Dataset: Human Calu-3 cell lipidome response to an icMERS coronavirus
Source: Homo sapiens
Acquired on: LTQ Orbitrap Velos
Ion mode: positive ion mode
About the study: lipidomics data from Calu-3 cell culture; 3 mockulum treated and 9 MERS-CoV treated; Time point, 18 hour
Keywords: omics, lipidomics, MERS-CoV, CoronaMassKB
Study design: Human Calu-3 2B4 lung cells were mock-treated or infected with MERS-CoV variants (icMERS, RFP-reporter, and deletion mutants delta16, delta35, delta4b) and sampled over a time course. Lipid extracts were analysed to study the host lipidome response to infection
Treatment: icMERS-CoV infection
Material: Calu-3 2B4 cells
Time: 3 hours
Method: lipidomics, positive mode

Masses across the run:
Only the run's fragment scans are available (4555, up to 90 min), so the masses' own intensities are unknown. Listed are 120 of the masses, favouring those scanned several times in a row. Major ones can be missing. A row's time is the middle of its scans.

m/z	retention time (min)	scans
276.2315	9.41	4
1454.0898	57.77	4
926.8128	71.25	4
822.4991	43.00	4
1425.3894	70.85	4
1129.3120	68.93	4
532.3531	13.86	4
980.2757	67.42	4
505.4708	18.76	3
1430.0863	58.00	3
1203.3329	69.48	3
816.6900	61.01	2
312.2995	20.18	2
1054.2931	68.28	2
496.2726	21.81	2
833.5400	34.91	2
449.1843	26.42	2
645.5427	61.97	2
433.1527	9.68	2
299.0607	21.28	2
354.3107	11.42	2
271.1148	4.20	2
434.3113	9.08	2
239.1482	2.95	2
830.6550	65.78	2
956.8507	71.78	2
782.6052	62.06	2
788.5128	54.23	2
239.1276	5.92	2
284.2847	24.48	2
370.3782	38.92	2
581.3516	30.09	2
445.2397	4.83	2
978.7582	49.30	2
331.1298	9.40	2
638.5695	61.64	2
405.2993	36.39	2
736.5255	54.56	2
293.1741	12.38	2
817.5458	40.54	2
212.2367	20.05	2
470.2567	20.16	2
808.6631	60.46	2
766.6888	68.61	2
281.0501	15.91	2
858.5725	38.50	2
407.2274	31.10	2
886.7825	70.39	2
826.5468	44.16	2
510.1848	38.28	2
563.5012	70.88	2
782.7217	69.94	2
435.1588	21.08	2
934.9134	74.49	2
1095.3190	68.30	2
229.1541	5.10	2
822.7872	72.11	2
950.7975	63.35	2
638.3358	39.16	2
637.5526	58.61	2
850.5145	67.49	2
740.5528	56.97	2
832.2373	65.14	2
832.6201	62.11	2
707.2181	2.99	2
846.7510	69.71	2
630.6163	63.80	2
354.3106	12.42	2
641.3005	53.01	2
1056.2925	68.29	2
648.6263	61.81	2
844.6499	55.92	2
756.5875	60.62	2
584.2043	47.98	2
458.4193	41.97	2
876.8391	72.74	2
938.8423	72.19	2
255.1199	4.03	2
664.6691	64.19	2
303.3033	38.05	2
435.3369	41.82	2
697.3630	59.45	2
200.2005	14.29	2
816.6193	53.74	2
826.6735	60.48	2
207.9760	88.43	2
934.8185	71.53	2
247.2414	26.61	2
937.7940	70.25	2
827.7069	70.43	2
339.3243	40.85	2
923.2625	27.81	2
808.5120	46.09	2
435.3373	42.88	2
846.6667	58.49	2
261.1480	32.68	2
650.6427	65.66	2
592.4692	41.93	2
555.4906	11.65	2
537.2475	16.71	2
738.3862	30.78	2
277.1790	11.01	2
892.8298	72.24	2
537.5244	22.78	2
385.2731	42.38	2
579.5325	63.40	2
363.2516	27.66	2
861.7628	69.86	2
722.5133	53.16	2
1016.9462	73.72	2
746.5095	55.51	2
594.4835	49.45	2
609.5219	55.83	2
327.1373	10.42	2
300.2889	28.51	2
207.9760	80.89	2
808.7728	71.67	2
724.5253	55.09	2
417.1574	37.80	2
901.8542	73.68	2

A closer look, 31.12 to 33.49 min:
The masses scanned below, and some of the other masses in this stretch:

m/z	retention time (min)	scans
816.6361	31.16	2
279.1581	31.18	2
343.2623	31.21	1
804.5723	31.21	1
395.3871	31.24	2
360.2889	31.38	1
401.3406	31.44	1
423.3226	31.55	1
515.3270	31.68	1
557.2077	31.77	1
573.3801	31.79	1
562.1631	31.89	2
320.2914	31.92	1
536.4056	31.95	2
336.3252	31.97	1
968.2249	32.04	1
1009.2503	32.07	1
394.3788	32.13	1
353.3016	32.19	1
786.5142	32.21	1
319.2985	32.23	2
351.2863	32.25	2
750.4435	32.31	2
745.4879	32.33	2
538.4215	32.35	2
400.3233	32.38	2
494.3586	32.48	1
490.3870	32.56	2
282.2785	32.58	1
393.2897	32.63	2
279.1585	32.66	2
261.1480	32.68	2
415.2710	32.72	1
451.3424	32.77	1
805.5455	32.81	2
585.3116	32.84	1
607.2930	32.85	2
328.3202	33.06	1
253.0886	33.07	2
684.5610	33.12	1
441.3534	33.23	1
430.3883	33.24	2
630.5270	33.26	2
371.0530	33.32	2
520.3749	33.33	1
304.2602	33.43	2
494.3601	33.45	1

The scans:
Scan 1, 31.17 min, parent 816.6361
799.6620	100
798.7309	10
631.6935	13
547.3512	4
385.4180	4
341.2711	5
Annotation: The ion is C42H90NO13+. A better scan would help confirm this. Some main peaks are unassigned, so the spectrum may be mixed.

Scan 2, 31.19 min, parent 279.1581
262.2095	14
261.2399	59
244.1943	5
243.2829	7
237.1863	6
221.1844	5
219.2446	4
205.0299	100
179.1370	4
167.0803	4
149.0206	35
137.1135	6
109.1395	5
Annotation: The ion is C16H23O4+. A better scan would help confirm this. Some main peaks are unassigned, so the spectrum may be mixed.

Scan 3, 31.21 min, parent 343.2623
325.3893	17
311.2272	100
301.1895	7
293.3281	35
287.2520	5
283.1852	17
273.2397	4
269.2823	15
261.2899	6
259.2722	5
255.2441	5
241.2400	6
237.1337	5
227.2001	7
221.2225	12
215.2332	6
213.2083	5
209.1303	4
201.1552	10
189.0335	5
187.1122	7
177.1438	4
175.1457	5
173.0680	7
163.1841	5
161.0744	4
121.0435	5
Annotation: The ion is C23H35O2+. A better scan would help confirm this. Some main peaks are unassigned, so the spectrum may be mixed.

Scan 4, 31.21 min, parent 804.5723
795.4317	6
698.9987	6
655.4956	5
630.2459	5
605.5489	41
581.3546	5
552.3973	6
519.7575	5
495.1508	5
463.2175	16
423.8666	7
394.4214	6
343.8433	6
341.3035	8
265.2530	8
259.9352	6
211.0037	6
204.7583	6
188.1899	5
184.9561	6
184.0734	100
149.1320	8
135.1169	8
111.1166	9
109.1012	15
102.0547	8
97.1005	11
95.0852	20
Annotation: C43H83NO10P+; most likely C43H82NO10P as [M+H]+. No structure assigned. Confidence 0.90.
Possible structures for C43H82NO10P [M+H]+ (probability): PT(18:0/18:1(9Z)), CCCCCCCCC=CCCCCCCCC(=O)OC(COC(=O)CCCCCCCCCCCCCCCCC)COP(=O)(O)OC(C)C(N)C(=O)O (20%) | not listed (80%)
Peak formulas, by exact mass: m/z 95.0852 C7H11+ | m/z 97.1005 C7H13+ | m/z 102.0547 C4H8NO2+ | m/z 109.1012 C8H13+ | m/z 111.1166 C8H15+ | m/z 135.1169 C10H15+ | m/z 149.1320 C11H17+ | m/z 184.0734 C5H15NO4P+ | m/z 265.2530 C18H33O+ | m/z 605.5489 C39H73O4+ | m/z 655.4956 C41H67O6+

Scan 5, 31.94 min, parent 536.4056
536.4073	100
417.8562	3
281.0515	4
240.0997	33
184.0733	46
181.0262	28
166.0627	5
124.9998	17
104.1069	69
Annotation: C28H59NO6P+; most likely C28H58NO6P as [M+H]+. No structure assigned. Confidence 0.98. Class: Glycerophospholipids.
Peak formulas, by exact mass: m/z 104.1069 C5H14NO+ | m/z 124.9998 C2H6O4P+ | m/z 166.0627 C5H13NO3P+ | m/z 181.0262 C5H10O5P+ | m/z 184.0733 C5H15NO4P+ | m/z 240.0997 C8H19NO5P+ | m/z 536.4073 C28H59NO6P+ (precursor)

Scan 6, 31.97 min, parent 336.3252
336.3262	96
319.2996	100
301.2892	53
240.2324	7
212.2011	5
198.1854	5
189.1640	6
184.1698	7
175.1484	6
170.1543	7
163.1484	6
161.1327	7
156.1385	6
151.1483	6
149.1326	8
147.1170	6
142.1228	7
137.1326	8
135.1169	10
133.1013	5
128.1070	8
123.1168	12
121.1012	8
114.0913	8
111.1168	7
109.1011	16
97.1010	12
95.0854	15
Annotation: The ion is C22H42NO+. Confidence 0.99.
Peak formulas, by exact mass: m/z 95.0854 C7H11+ | m/z 97.1010 C7H13+ | m/z 109.1011 C8H13+ | m/z 111.1168 C8H15+ | m/z 114.0913 C6H12NO+ | m/z 121.1012 C9H13+ | m/z 123.1168 C9H15+ | m/z 128.1070 C7H14NO+ | m/z 133.1013 C10H13+ | m/z 135.1169 C10H15+ | m/z 137.1326 C10H17+ | m/z 142.1228 C8H16NO+ | m/z 147.1170 C11H15+ | m/z 149.1326 C11H17+ | m/z 151.1483 C11H19+ | m/z 156.1385 C9H18NO+ | m/z 161.1327 C12H17+ | m/z 163.1484 C12H19+ | m/z 170.1543 C10H20NO+ | m/z 175.1484 C13H19+ | m/z 184.1698 C11H22NO+ | m/z 198.1854 C12H24NO+ | m/z 212.2011 C13H26NO+ | m/z 240.2324 C15H30NO+ | m/z 301.2892 C22H37+ | m/z 319.2996 C22H39O+ | m/z 336.3262 C22H42NO+ (precursor)

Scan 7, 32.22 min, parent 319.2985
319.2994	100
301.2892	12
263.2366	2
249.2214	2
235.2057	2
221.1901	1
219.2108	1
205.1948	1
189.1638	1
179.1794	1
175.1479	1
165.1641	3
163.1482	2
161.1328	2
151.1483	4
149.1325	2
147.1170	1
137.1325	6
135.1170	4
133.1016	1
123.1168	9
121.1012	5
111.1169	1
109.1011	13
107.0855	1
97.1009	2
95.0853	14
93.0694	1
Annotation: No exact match. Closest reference: FA 18:2 ([M+H-H2O]+ 263.2369), shifted by +56.0626 (+C4H8). Ion formula C22H39O+. Reads as C4H8 more (longer chain). The formula is firmer than the structure.
Peak formulas, by exact mass: m/z 93.0694 C7H9+ | m/z 95.0853 C7H11+ | m/z 97.1009 C7H13+ | m/z 107.0855 C8H11+ | m/z 109.1011 C8H13+ | m/z 111.1169 C8H15+ | m/z 121.1012 C9H13+ | m/z 123.1168 C9H15+ | m/z 133.1016 C10H13+ | m/z 135.1170 C10H15+ | m/z 137.1325 C10H17+ | m/z 147.1170 C11H15+ | m/z 149.1325 C11H17+ | m/z 151.1483 C11H19+ | m/z 161.1328 C12H17+ | m/z 163.1482 C12H19+ | m/z 165.1641 C12H21+ | m/z 175.1479 C13H19+ | m/z 179.1794 C13H23+ | m/z 189.1638 C14H21+ | m/z 205.1948 C15H25+ | m/z 219.2108 C16H27+ | m/z 235.2057 C16H27O+ | m/z 263.2366 C18H31O+ | m/z 301.2892 C22H37+ | m/z 319.2994 C22H39O+ (precursor)

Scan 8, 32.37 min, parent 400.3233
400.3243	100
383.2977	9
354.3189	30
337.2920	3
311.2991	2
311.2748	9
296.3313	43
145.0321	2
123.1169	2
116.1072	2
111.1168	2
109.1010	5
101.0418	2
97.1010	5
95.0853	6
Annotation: C23H46NO2S+; most likely C23H45NO2S as [M+H]+. No structure assigned. Confidence 0.99.
Possible structures for C23H45NO2S [M+H]+ (probability): CCCCCCCCCCCCCCCCCCCC1NC(C(=O)O)CS1 (in silico) (12%) | not listed (88%)
Peak formulas, by exact mass: m/z 95.0853 C7H11+ | m/z 97.1010 C7H13+ | m/z 101.0418 C5H9S+ | m/z 109.1010 C8H13+ | m/z 111.1168 C8H15+ | m/z 116.1072 C6H14NO+ | m/z 123.1169 C9H15+ | m/z 145.0321 C6H9O2S+ | m/z 296.3313 C20H42N+ | m/z 337.2920 C22H41S+ | m/z 354.3189 C22H44NS+ | m/z 383.2977 C23H43O2S+ | m/z 400.3243 C23H46NO2S+ (precursor)

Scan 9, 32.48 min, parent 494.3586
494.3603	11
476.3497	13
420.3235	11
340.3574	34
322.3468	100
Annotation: [M+H]+ of LPE O-20:1, C25H52NO6P. Confidence 0.91.
Peak formulas, by exact mass: m/z 322.3468 C22H44N+ | m/z 340.3574 C22H46NO+ | m/z 420.3235 C22H47NO4P+ | m/z 476.3497 C25H51NO5P+ | m/z 494.3603 C25H53NO6P+ (precursor)

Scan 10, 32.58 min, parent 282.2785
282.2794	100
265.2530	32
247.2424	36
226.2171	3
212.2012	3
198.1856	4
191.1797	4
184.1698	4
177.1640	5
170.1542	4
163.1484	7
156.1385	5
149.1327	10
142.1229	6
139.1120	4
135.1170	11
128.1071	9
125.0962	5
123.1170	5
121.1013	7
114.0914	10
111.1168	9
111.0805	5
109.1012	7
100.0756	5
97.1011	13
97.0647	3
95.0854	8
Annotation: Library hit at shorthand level: FA 18:1 amide | C18H35NO | [M+H]+.
Peak formulas, by exact mass: m/z 95.0854 C7H11+ | m/z 97.0647 C6H9O+ | m/z 97.1011 C7H13+ | m/z 100.0756 C5H10NO+ | m/z 109.1012 C8H13+ | m/z 111.0805 C7H11O+ | m/z 111.1168 C8H15+ | m/z 114.0914 C6H12NO+ | m/z 121.1013 C9H13+ | m/z 123.1170 C9H15+ | m/z 125.0962 C8H13O+ | m/z 128.1071 C7H14NO+ | m/z 135.1170 C10H15+ | m/z 139.1120 C9H15O+ | m/z 142.1229 C8H16NO+ | m/z 149.1327 C11H17+ | m/z 156.1385 C9H18NO+ | m/z 170.1542 C10H20NO+ | m/z 184.1698 C11H22NO+ | m/z 198.1856 C12H24NO+ | m/z 212.2012 C13H26NO+ | m/z 226.2171 C14H28NO+ | m/z 247.2424 C18H31+ | m/z 265.2530 C18H33O+ | m/z 282.2794 C18H36NO+ (precursor)

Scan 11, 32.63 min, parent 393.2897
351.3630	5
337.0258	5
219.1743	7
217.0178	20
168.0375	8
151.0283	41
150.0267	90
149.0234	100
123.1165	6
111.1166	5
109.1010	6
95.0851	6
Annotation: Small ions: 123.1165 C9H15+, 111.1166 C8H15+, 109.1010 C8H13+, 95.0851 C7H11+.

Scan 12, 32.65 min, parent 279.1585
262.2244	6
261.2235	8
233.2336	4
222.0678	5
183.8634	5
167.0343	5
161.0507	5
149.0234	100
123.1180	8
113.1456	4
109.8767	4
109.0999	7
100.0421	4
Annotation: C16H23O4+; most likely C16H22O4 as [M+H]+. No structure assigned. A better scan would help confirm this. Confidence 0.78.
Possible structures for C16H22O4 [M+H]+ (probability): Dibutyl phthalate, CCCCOC(=O)c1ccccc1C(=O)OCCCC (9%) | Diisobutyl phthalate, CC(C)COC(=O)c1ccccc1C(=O)OCC(C)C (3%) | not listed (88%)
Peak formulas, by exact mass: m/z 149.0234 C8H5O3+ | m/z 167.0343 C8H7O4+

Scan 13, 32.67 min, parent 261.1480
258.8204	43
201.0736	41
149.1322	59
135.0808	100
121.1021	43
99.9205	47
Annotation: Ion formula probably C16H21O3+. Confidence 0.71.
Possible structures for C16H20O3 [M+H]+ (probability): COc1ccc(CC2(C)C(=O)CCCC2=O)cc1C (10%) | not listed (90%)
Peak formulas, by exact mass: m/z 121.1021 C9H13+ | m/z 135.0808 C9H11O+ | m/z 149.1322 C11H17+

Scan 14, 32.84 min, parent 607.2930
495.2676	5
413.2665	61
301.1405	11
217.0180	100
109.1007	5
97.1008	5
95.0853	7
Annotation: Small ions: 109.1007 C8H13+, 95.0853 C7H11+.

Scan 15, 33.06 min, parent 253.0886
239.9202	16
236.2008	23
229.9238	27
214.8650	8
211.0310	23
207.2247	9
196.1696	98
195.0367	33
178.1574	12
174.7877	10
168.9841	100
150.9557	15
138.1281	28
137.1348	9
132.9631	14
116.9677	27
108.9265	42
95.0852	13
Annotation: Small ions: 95.0852 C7H11+.

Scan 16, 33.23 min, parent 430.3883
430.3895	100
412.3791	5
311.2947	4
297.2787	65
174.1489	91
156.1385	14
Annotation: C25H52NO4+; most likely C25H51NO4 as [M+H]+. No structure assigned. Confidence 0.98.
Possible structures for C25H51NO4 [M+H]+ (probability): CCCCCCCCCCCCCCCC(=O)OC(C)CN(CC(C)O)CC(C)O (in silico) (17%) | not listed (83%)
Peak formulas, by exact mass: m/z 156.1385 C9H18NO+ | m/z 174.1489 C9H20NO2+ | m/z 297.2787 C19H37O2+ | m/z 311.2947 C20H39O2+ | m/z 412.3791 C25H50NO3+ | m/z 430.3895 C25H52NO4+ (precursor)

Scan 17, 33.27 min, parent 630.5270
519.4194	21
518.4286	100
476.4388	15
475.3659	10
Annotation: Likely inorganic or metal-containing ion. A better scan would help confirm this. Confidence 0.75.

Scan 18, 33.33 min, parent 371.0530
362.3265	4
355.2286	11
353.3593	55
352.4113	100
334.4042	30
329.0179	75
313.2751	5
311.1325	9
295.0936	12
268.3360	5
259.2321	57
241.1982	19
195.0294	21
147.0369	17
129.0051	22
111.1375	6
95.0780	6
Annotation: Likely metal adduct ion. A better scan would help confirm this. Confidence 0.76.

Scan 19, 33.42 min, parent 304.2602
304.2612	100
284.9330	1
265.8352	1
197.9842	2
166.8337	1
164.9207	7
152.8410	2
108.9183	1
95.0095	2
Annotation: The ion is C18H35NNaO+. Another ion of the same compound would help confirm this.

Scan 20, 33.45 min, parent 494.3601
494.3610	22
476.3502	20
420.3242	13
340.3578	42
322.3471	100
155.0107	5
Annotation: [M+H]+ of LPE O-20:1, C25H52NO6P. Confidence 0.91.
Peak formulas, by exact mass: m/z 155.0107 C3H8O5P+ | m/z 322.3471 C22H44N+ | m/z 340.3578 C22H46NO+ | m/z 420.3242 C22H47NO4P+ | m/z 476.3502 C25H51NO5P+ | m/z 494.3610 C25H53NO6P+ (precursor)

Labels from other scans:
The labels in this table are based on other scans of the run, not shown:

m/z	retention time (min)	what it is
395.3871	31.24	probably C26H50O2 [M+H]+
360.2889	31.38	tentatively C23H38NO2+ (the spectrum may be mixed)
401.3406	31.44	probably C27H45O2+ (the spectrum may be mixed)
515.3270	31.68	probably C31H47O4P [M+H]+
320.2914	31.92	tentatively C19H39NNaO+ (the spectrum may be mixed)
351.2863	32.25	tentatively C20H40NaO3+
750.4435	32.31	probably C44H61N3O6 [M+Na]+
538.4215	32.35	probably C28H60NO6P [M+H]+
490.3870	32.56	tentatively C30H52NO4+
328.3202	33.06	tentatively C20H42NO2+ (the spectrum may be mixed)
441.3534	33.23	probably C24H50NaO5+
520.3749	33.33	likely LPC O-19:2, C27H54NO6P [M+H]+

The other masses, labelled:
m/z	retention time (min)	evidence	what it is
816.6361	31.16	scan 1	probably C42H90NO13+ (the spectrum may be mixed)
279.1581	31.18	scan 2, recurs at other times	probably C16H23O4+ (the spectrum may be mixed) (perhaps background, or a peak's tail)
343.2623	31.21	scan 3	probably C23H35O2+ (the spectrum may be mixed)
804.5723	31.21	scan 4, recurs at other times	probably C43H82NO10P [M+H]+ (perhaps background, or a peak's tail)
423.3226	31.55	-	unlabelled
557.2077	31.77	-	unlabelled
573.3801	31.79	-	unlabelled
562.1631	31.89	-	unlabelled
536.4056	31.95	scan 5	probably C28H58NO6P [M+H]+
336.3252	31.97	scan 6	C22H42NO+
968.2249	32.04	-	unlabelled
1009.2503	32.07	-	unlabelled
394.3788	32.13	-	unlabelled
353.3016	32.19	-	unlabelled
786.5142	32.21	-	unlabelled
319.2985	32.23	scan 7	C22H39O+
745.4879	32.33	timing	probably [M+NH4]+ of the molecule that gives 750.4435 (C44H61N3O6)
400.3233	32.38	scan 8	probably C23H45NO2S [M+H]+
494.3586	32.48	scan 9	LPE O-20:1, C25H52NO6P [M+H]+
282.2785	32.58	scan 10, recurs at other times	putatively FA 18:1 amide, C18H35NO [M+H]+, usually a lab contaminant (perhaps background, or a peak's tail)
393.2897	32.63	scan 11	unlabelled
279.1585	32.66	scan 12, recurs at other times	probably C16H22O4 [M+H]+ (perhaps background, or a peak's tail)
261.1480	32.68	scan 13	tentatively C16H21O3+
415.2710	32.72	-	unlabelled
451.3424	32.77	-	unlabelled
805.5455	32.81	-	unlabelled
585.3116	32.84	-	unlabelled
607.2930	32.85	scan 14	unlabelled
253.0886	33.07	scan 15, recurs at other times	unlabelled (perhaps background, or a peak's tail)
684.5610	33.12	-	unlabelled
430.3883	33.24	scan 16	probably C25H51NO4 [M+H]+
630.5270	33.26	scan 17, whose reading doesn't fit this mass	unlabelled
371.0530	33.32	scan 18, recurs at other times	probably a metal adduct ion (perhaps background, or a peak's tail)
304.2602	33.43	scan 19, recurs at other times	probably C18H35NNaO+ (perhaps background, or a peak's tail)
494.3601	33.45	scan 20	LPE O-20:1, C25H52NO6P [M+H]+

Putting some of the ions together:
- At 32.31 min, 2 masses probably come from one molecule, C44H61N3O6: 750.4435 [M+Na]+ and 745.4879 [M+NH4]+.